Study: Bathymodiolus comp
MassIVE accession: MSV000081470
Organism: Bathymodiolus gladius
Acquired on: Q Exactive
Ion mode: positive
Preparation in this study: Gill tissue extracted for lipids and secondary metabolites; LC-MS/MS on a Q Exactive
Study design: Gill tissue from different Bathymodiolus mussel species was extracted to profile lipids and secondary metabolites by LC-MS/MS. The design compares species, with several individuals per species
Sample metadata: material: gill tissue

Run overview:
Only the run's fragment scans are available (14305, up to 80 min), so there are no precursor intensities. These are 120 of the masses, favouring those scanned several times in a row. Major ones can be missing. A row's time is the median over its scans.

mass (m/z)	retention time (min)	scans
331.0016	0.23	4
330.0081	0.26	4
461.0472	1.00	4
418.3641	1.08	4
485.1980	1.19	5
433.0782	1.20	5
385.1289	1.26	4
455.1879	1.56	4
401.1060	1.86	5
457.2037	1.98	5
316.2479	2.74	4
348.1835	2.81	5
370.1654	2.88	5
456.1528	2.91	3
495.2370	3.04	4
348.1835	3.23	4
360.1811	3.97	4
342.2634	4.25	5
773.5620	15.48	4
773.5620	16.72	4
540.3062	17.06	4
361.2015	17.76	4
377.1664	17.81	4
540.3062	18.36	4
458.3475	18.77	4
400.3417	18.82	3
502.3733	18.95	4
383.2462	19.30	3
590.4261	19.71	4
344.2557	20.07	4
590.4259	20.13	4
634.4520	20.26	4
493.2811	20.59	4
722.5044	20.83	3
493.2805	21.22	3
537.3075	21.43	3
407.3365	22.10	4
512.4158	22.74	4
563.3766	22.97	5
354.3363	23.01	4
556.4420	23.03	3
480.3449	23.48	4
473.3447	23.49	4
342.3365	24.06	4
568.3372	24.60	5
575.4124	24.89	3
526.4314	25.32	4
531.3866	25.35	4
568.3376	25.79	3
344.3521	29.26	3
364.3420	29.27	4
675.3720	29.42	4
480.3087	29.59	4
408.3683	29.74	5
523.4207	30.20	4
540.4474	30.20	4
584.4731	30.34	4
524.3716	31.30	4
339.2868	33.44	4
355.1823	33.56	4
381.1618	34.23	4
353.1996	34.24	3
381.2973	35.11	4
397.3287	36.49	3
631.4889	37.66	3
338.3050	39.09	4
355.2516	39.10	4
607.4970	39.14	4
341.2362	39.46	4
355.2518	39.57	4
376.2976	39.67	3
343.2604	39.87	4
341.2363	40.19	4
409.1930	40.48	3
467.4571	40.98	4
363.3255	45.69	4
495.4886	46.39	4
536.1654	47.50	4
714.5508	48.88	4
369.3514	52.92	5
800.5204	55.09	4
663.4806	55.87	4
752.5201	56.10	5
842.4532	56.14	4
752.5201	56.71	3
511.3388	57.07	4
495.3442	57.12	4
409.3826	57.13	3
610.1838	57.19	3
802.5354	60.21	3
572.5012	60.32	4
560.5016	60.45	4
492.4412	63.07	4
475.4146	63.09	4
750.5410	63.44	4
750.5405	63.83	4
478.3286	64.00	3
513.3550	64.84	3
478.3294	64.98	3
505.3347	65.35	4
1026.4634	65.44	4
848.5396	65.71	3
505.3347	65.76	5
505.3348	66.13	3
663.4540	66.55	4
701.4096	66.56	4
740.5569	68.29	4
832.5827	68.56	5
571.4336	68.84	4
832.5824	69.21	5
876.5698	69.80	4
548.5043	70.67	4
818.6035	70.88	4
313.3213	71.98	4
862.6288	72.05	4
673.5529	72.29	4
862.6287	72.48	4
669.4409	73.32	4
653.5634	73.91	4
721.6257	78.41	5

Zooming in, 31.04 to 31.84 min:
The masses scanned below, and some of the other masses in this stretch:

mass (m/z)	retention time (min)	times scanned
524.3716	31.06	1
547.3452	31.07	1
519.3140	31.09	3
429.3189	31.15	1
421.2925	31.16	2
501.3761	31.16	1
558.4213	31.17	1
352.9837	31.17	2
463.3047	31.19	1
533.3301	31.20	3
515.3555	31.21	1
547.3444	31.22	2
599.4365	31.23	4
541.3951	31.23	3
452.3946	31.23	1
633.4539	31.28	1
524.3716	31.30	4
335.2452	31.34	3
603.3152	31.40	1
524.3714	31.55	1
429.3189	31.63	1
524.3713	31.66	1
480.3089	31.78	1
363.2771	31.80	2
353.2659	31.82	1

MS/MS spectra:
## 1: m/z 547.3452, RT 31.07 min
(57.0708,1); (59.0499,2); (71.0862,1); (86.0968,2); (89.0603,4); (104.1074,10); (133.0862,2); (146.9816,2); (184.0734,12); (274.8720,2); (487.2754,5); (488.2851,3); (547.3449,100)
By mass alone: 133.0862 C6H13O3+, 104.1074 C5H14NO+, 89.0603 C4H9O2+, 86.0968 C5H12N+. Possible markers: 133.0862 (polyethylene glycol unit), 104.1074 (choline), 89.0603 (polyethylene glycol unit). No confident formula. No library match.

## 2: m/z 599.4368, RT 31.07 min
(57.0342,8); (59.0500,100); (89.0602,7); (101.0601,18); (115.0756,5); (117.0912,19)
[M+H]+ of C30H62O11; a weak lead is CC(O)COC(C)COC(C)COC(C)COC(C)COCC(C)OCC(C)OCC(C)OCC(C)OCC(C)O or something close to it. (p = 0.52). Class: Organooxygen compounds.
Annotated peaks:
  117.0912 = C6H13O2+
  115.0756 = C6H11O2+
  101.0601 = C5H9O2+
  89.0602 = C4H9O2+
  59.0500 = C3H7O+
  57.0342 = C3H5O+

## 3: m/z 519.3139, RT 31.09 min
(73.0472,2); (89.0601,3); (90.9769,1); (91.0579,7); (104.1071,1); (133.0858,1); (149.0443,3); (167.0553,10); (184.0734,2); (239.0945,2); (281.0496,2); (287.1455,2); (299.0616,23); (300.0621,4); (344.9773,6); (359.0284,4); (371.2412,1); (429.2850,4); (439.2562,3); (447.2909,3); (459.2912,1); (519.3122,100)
Reads as siloxane background ion. (p = 0.95)

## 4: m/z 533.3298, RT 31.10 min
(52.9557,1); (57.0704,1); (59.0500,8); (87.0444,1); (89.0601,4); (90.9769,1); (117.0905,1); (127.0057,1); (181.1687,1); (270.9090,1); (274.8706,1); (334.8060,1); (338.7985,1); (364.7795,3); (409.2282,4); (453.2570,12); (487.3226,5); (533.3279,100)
By mass alone: 89.0601 C4H9O2+, 87.0444 C4H7O2+, 57.0704 C4H9+. Possible markers: 89.0601 (polyethylene glycol unit). No confident formula. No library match.

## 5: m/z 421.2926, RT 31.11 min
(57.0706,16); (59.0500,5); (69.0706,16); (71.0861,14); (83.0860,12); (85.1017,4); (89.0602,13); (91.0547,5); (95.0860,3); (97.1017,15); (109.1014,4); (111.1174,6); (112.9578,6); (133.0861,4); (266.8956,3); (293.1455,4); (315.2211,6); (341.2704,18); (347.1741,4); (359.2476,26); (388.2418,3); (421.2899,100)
By mass alone: 133.0861 C6H13O3+, 111.1174 C8H15+, 109.1014 C8H13+, 97.1017 C7H13+, 95.0860 C7H11+, 91.0547 C7H7+, 89.0602 C4H9O2+, 85.1017 C6H13+, 83.0860 C6H11+, 71.0861 C5H11+, 69.0706 C5H9+. Possible markers: 91.0547 (benzyl or tropylium), 89.0602 (polyethylene glycol unit). No confident formula. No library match.

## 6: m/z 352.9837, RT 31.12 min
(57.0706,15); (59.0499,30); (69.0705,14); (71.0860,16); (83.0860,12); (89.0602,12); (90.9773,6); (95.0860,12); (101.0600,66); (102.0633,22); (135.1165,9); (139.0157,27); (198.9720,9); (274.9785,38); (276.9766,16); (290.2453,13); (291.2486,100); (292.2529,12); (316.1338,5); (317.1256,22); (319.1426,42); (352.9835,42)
By mass alone: 101.0600 C5H9O2+, 95.0860 C7H11+, 89.0602 C4H9O2+, 83.0860 C6H11+, 71.0860 C5H11+, 69.0705 C5H9+, 57.0706 C4H9+. No confident formula. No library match.

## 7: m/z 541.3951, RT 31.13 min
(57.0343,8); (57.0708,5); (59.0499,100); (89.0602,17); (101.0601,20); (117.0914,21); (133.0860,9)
[M+H]+ of C27H56O10; best candidate, uncertain: PPG (9), CC(O)COC(C)COC(C)COC(C)COC(C)COC(C)COC(C)COC(C)COC(C)CO. (p = 0.50). Class: Organooxygen compounds.
Annotated peaks:
  133.0860 = C6H13O3+
  117.0914 = C6H13O2+
  101.0601 = C5H9O2+
  89.0602 = C4H9O2+
  59.0499 = C3H7O+
  57.0708 = C4H9+
  57.0343 = C3H5O+
Possible structures for C27H56O10 [M+H]+ (probability):
  PPG (9), CC(O)COC(C)COC(C)COC(C)COC(C)COC(C)COC(C)COC(C)COC(C)CO, p=0.50
  none of these, p=0.50

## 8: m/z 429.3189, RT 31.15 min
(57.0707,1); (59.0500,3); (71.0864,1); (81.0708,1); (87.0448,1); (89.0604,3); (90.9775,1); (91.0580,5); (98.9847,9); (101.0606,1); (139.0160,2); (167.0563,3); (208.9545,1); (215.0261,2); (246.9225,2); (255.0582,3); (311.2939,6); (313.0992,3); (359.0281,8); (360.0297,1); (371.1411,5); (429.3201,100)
By mass alone: 89.0604 C4H9O2+, 87.0448 C4H7O2+. Possible markers: 89.0604 (polyethylene glycol unit). No confident formula. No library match.

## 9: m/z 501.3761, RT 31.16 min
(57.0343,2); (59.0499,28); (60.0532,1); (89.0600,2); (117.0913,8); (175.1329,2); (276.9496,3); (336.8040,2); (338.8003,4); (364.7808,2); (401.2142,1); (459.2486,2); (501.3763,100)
Best ion formula, uncertain: C26H54NaO7+. (p = 0.66).
Annotated peaks:
  501.3763 = C26H54NaO7+ precursor
  175.1329 = C9H19O3+
  117.0913 = C6H13O2+
  59.0499 = C3H7O+
  57.0343 = C3H5O+
Possible structures for C26H54O7 [M+Na]+ (probability):
  CCCCCCCCOCC(C)OCC(C)OCC(C)OCC(C)OCC(C)OCC(C)O (in silico), p=0.12
  CCCCCCCCOC(C)COC(C)COC(C)COC(C)COC(C)COC(C)CO, p=0.10
  CCCCOCC(C)OCC(C)OCC(C)OCC(C)OCC(C)OCC(C)OCCCC, p=0.04
  none of these, p=0.74

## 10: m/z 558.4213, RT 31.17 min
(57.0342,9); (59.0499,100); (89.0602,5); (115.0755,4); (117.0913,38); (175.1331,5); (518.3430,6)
[M+NH4]+ of C27H56O10; best candidate, uncertain: PPG (9), CC(O)COC(C)COC(C)COC(C)COC(C)COC(C)COC(C)COC(C)COC(C)CO. (p = 0.58). Class: Organooxygen compounds.
Annotated peaks:
  175.1331 = C9H19O3+
  117.0913 = C6H13O2+
  115.0755 = C6H11O2+
  89.0602 = C4H9O2+
  59.0499 = C3H7O+
  57.0342 = C3H5O+
Possible structures for C27H56O10 [M+NH4]+ (probability):
  PPG (9), CC(O)COC(C)COC(C)COC(C)COC(C)COC(C)COC(C)COC(C)COC(C)CO, p=0.58
  none of these, p=0.42

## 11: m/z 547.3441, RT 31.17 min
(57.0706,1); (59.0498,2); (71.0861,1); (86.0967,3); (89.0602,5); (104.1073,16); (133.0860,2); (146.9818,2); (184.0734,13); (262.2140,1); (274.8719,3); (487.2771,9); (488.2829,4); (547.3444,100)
By mass alone: 133.0860 C6H13O3+, 104.1073 C5H14NO+, 89.0602 C4H9O2+, 86.0967 C5H12N+, 59.0498 C3H7O+. Possible markers: 104.1073 (choline), 89.0602 (polyethylene glycol unit). No confident formula. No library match.

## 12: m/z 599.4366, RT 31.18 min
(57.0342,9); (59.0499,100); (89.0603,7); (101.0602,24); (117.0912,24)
[M+H]+ of C30H62O11; a weak lead is CC(O)COC(C)COC(C)COC(C)COC(C)COCC(C)OCC(C)OCC(C)OCC(C)OCC(C)O or something close to it. (p = 0.52). Class: Organooxygen compounds.
Annotated peaks:
  117.0912 = C6H13O2+
  101.0602 = C5H9O2+
  89.0603 = C4H9O2+
  59.0499 = C3H7O+
  57.0342 = C3H5O+

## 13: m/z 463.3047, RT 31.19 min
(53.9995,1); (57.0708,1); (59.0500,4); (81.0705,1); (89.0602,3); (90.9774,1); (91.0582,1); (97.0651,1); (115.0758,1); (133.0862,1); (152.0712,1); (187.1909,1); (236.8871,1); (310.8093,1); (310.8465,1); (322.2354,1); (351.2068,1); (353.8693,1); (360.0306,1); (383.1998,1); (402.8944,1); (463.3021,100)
By mass alone: 152.0712 C8H10NO2+, 133.0862 C6H13O3+, 115.0758 C6H11O2+, 97.0651 C6H9O+, 89.0602 C4H9O2+, 81.0705 C6H9+. Possible markers: 133.0862 (polyethylene glycol unit), 89.0602 (polyethylene glycol unit). No confident formula. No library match.

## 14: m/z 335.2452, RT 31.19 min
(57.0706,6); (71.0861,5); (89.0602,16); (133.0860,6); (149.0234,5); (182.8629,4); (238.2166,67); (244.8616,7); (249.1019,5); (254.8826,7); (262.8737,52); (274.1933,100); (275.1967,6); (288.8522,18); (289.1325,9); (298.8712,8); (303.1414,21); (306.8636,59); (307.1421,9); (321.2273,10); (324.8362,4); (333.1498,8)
By mass alone: 133.0860 C6H13O3+, 89.0602 C4H9O2+. Possible markers: 89.0602 (polyethylene glycol unit). No confident formula. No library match.

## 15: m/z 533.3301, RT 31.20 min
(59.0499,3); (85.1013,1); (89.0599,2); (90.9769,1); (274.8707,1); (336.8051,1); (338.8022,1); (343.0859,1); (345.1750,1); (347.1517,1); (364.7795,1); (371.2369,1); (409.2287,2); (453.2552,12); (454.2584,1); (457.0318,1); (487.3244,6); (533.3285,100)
By mass alone: 89.0599 C4H9O2+, 85.1013 C6H13+. No confident formula. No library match.

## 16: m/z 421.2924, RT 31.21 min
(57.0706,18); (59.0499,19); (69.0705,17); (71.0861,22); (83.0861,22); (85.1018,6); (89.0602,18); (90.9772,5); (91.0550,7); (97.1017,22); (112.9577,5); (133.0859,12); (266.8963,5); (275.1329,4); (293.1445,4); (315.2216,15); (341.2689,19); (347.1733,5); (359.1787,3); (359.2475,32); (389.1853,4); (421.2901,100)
By mass alone: 133.0859 C6H13O3+, 97.1017 C7H13+, 89.0602 C4H9O2+, 85.1018 C6H13+, 83.0861 C6H11+, 71.0861 C5H11+, 69.0705 C5H9+. Possible markers: 133.0859 (polyethylene glycol unit), 89.0602 (polyethylene glycol unit). No confident formula. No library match.

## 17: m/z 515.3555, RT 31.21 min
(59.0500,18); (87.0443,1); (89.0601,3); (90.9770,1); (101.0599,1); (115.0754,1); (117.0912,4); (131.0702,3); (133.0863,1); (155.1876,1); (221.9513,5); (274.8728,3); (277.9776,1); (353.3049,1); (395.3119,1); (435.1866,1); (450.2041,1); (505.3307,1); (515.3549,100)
Best ion formula, uncertain: C26H52NaO8+. (p = 0.61).
Annotated peaks:
  515.3549 = C26H52NaO8+ precursor
  353.3049 = C20H42NaO3+
  133.0863 = C6H13O3+
  131.0702 = C6H11O3+
  117.0912 = C6H13O2+
  115.0754 = C6H11O2+
  101.0599 = C5H9O2+
  89.0601 = C4H9O2+
  87.0443 = C4H7O2+
  59.0500 = C3H7O+
Possible structures for C26H52O8 [M+Na]+ (probability):
  CCCCCCCCCCCCCCCCOCC(COC1OC(CO)C(O)C(O)C1O)OC, p=0.11
  none of these, p=0.89

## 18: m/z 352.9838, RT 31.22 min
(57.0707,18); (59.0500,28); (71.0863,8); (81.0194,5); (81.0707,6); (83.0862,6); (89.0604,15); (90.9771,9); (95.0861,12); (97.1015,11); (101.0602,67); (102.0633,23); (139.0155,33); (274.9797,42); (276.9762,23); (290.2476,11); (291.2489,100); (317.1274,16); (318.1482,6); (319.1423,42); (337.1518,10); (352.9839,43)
By mass alone: 101.0602 C5H9O2+, 97.1015 C7H13+, 95.0861 C7H11+, 89.0604 C4H9O2+, 83.0862 C6H11+, 71.0863 C5H11+. No confident formula. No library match.

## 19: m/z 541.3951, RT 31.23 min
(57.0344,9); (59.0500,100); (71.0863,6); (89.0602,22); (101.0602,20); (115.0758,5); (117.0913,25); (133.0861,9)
Likely PPG (9), CC(O)COC(C)COC(C)COC(C)COC(C)COC(C)COC(C)COC(C)COC(C)CO or a close isomer (C27H56O10, [M+H]+). (p = 0.80). Class: Organooxygen compounds.
Annotated peaks:
  133.0861 = C6H13O3+
  117.0913 = C6H13O2+
  115.0758 = C6H11O2+
  101.0602 = C5H9O2+
  89.0602 = C4H9O2+
  71.0863 = C5H11+
  59.0500 = C3H7O+
  57.0344 = C3H5O+
Possible structures for C27H56O10 [M+H]+ (probability):
  PPG (9), CC(O)COC(C)COC(C)COC(C)COC(C)COC(C)COC(C)COC(C)COC(C)CO, p=0.36
  none of these, p=0.64

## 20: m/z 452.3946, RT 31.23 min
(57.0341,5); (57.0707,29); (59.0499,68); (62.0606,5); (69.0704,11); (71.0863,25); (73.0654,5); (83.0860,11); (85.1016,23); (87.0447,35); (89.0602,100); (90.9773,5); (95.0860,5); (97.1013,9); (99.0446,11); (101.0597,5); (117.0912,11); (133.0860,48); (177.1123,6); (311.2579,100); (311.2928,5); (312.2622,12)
Likely formula C24H50O6 ([M+NH4]+, ion C24H54NO6+). (p = 0.83).
Annotated peaks:
  117.0912 = C6H13O2+
  101.0597 = C5H9O2+
  99.0446 = C5H7O2+
  97.1013 = C7H13+
  95.0860 = C7H11+
  87.0447 = C4H7O2+
  85.1016 = C6H13+
  83.0860 = C6H11+
  73.0654 = C4H9O+
  71.0863 = C5H11+
  69.0704 = C5H9+
  59.0499 = C3H7O+
  57.0707 = C4H9+
  57.0341 = C3H5O+
Possible structures for C24H50O6 [M+NH4]+ (probability):
  CCCCCCCCCCCCCCOCCOCCOCCOCCOCCO, p=0.43
  none of these, p=0.57

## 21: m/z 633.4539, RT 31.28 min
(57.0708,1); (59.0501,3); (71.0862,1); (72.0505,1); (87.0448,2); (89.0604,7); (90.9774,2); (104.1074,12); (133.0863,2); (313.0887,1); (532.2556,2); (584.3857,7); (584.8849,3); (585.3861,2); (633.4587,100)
By mass alone: 133.0863 C6H13O3+, 104.1074 C5H14NO+, 89.0604 C4H9O2+, 87.0448 C4H7O2+, 71.0862 C5H11+. Possible markers: 104.1074 (choline), 89.0604 (polyethylene glycol unit). No confident formula. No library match.

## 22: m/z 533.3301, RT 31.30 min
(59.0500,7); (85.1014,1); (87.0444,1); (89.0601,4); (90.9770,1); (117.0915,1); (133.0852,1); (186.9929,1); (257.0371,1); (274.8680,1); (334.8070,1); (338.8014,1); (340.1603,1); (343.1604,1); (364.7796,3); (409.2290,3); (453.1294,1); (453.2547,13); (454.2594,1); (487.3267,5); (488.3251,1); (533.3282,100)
Losses from the precursor: CH2O2 to 487.3267. By mass alone: 117.0915 C6H13O2+, 89.0601 C4H9O2+, 87.0444 C4H7O2+, 85.1014 C6H13+. Possible markers: 89.0601 (polyethylene glycol unit). No confident formula. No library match.

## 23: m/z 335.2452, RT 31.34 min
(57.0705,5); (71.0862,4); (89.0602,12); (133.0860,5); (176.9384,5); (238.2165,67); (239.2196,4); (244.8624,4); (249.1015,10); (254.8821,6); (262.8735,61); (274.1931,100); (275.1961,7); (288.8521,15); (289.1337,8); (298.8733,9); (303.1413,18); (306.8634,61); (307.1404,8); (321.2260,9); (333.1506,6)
By mass alone: 133.0860 C6H13O3+, 89.0602 C4H9O2+, 57.0705 C4H9+. No confident formula. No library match.

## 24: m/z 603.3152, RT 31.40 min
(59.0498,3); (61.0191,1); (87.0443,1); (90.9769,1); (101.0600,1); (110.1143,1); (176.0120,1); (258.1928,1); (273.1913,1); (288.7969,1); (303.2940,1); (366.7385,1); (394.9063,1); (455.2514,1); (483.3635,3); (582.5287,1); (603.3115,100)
By mass alone: 101.0600 C5H9O2+, 87.0443 C4H7O2+, 59.0498 C3H7O+. No confident formula. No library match.

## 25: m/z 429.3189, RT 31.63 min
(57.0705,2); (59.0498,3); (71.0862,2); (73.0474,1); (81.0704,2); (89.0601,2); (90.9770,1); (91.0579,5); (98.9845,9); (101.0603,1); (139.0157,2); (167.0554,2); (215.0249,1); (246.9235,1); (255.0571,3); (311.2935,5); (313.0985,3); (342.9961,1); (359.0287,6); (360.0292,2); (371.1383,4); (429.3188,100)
By mass alone: 101.0603 C5H9O2+, 89.0601 C4H9O2+, 81.0704 C6H9+, 71.0862 C5H11+, 59.0498 C3H7O+, 57.0705 C4H9+. Possible markers: 89.0601 (polyethylene glycol unit). No confident formula. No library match.

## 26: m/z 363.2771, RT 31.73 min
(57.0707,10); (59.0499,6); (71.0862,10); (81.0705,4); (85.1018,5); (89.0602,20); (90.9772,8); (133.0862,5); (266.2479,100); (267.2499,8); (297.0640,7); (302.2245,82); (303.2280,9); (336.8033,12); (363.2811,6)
By mass alone: 89.0602 C4H9O2+, 71.0862 C5H11+. Possible markers: 89.0602 (polyethylene glycol unit). No confident formula. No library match.

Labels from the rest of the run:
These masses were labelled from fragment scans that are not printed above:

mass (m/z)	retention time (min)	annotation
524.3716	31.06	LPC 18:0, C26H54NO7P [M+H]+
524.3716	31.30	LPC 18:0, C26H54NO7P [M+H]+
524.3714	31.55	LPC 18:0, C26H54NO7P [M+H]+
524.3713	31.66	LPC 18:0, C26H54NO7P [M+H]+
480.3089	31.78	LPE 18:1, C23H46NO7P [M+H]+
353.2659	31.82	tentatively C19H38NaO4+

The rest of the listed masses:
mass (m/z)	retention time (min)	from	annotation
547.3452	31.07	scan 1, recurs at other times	unknown (perhaps background, or a peak's tail)
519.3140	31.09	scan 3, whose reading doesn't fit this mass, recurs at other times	unknown (perhaps background, or a peak's tail)
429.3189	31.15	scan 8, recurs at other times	unknown (perhaps background, or a peak's tail)
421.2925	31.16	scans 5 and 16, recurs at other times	unknown (perhaps background, or a peak's tail)
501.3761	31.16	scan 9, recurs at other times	tentatively C26H54NaO7+ (perhaps background, or a peak's tail)
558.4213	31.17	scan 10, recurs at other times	tentatively PPG (9), C27H56O10 [M+NH4]+, usually a lab contaminant (perhaps background, or a peak's tail)
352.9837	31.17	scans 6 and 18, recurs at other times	unknown (perhaps background, or a peak's tail)
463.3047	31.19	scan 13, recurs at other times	unknown (perhaps background, or a peak's tail)
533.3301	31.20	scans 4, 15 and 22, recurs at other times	unknown (perhaps background, or a peak's tail)
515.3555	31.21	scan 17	tentatively C26H52NaO8+
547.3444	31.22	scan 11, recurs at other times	unknown (perhaps background, or a peak's tail)
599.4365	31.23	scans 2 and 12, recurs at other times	tentatively CC(O)COC(C)COC(C)COC(C)COC(C)COCC(C)OCC(C)OCC(C)OCC(C)OCC(C)O or an isomer, C30H62O11 [M+H]+, usually a lab contaminant (perhaps background, or a peak's tail)
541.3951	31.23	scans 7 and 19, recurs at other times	likely PPG (9) or an isomer, C27H56O10 [M+H]+, usually a lab contaminant (perhaps background, or a peak's tail)
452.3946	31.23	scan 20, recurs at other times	probably C24H50O6 [M+NH4]+ (perhaps background, or a peak's tail)
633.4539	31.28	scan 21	unknown
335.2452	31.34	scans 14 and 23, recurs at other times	unknown (perhaps background, or a peak's tail)
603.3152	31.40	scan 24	unknown
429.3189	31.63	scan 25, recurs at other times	unknown (perhaps background, or a peak's tail)
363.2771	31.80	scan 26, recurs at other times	unknown (perhaps background, or a peak's tail)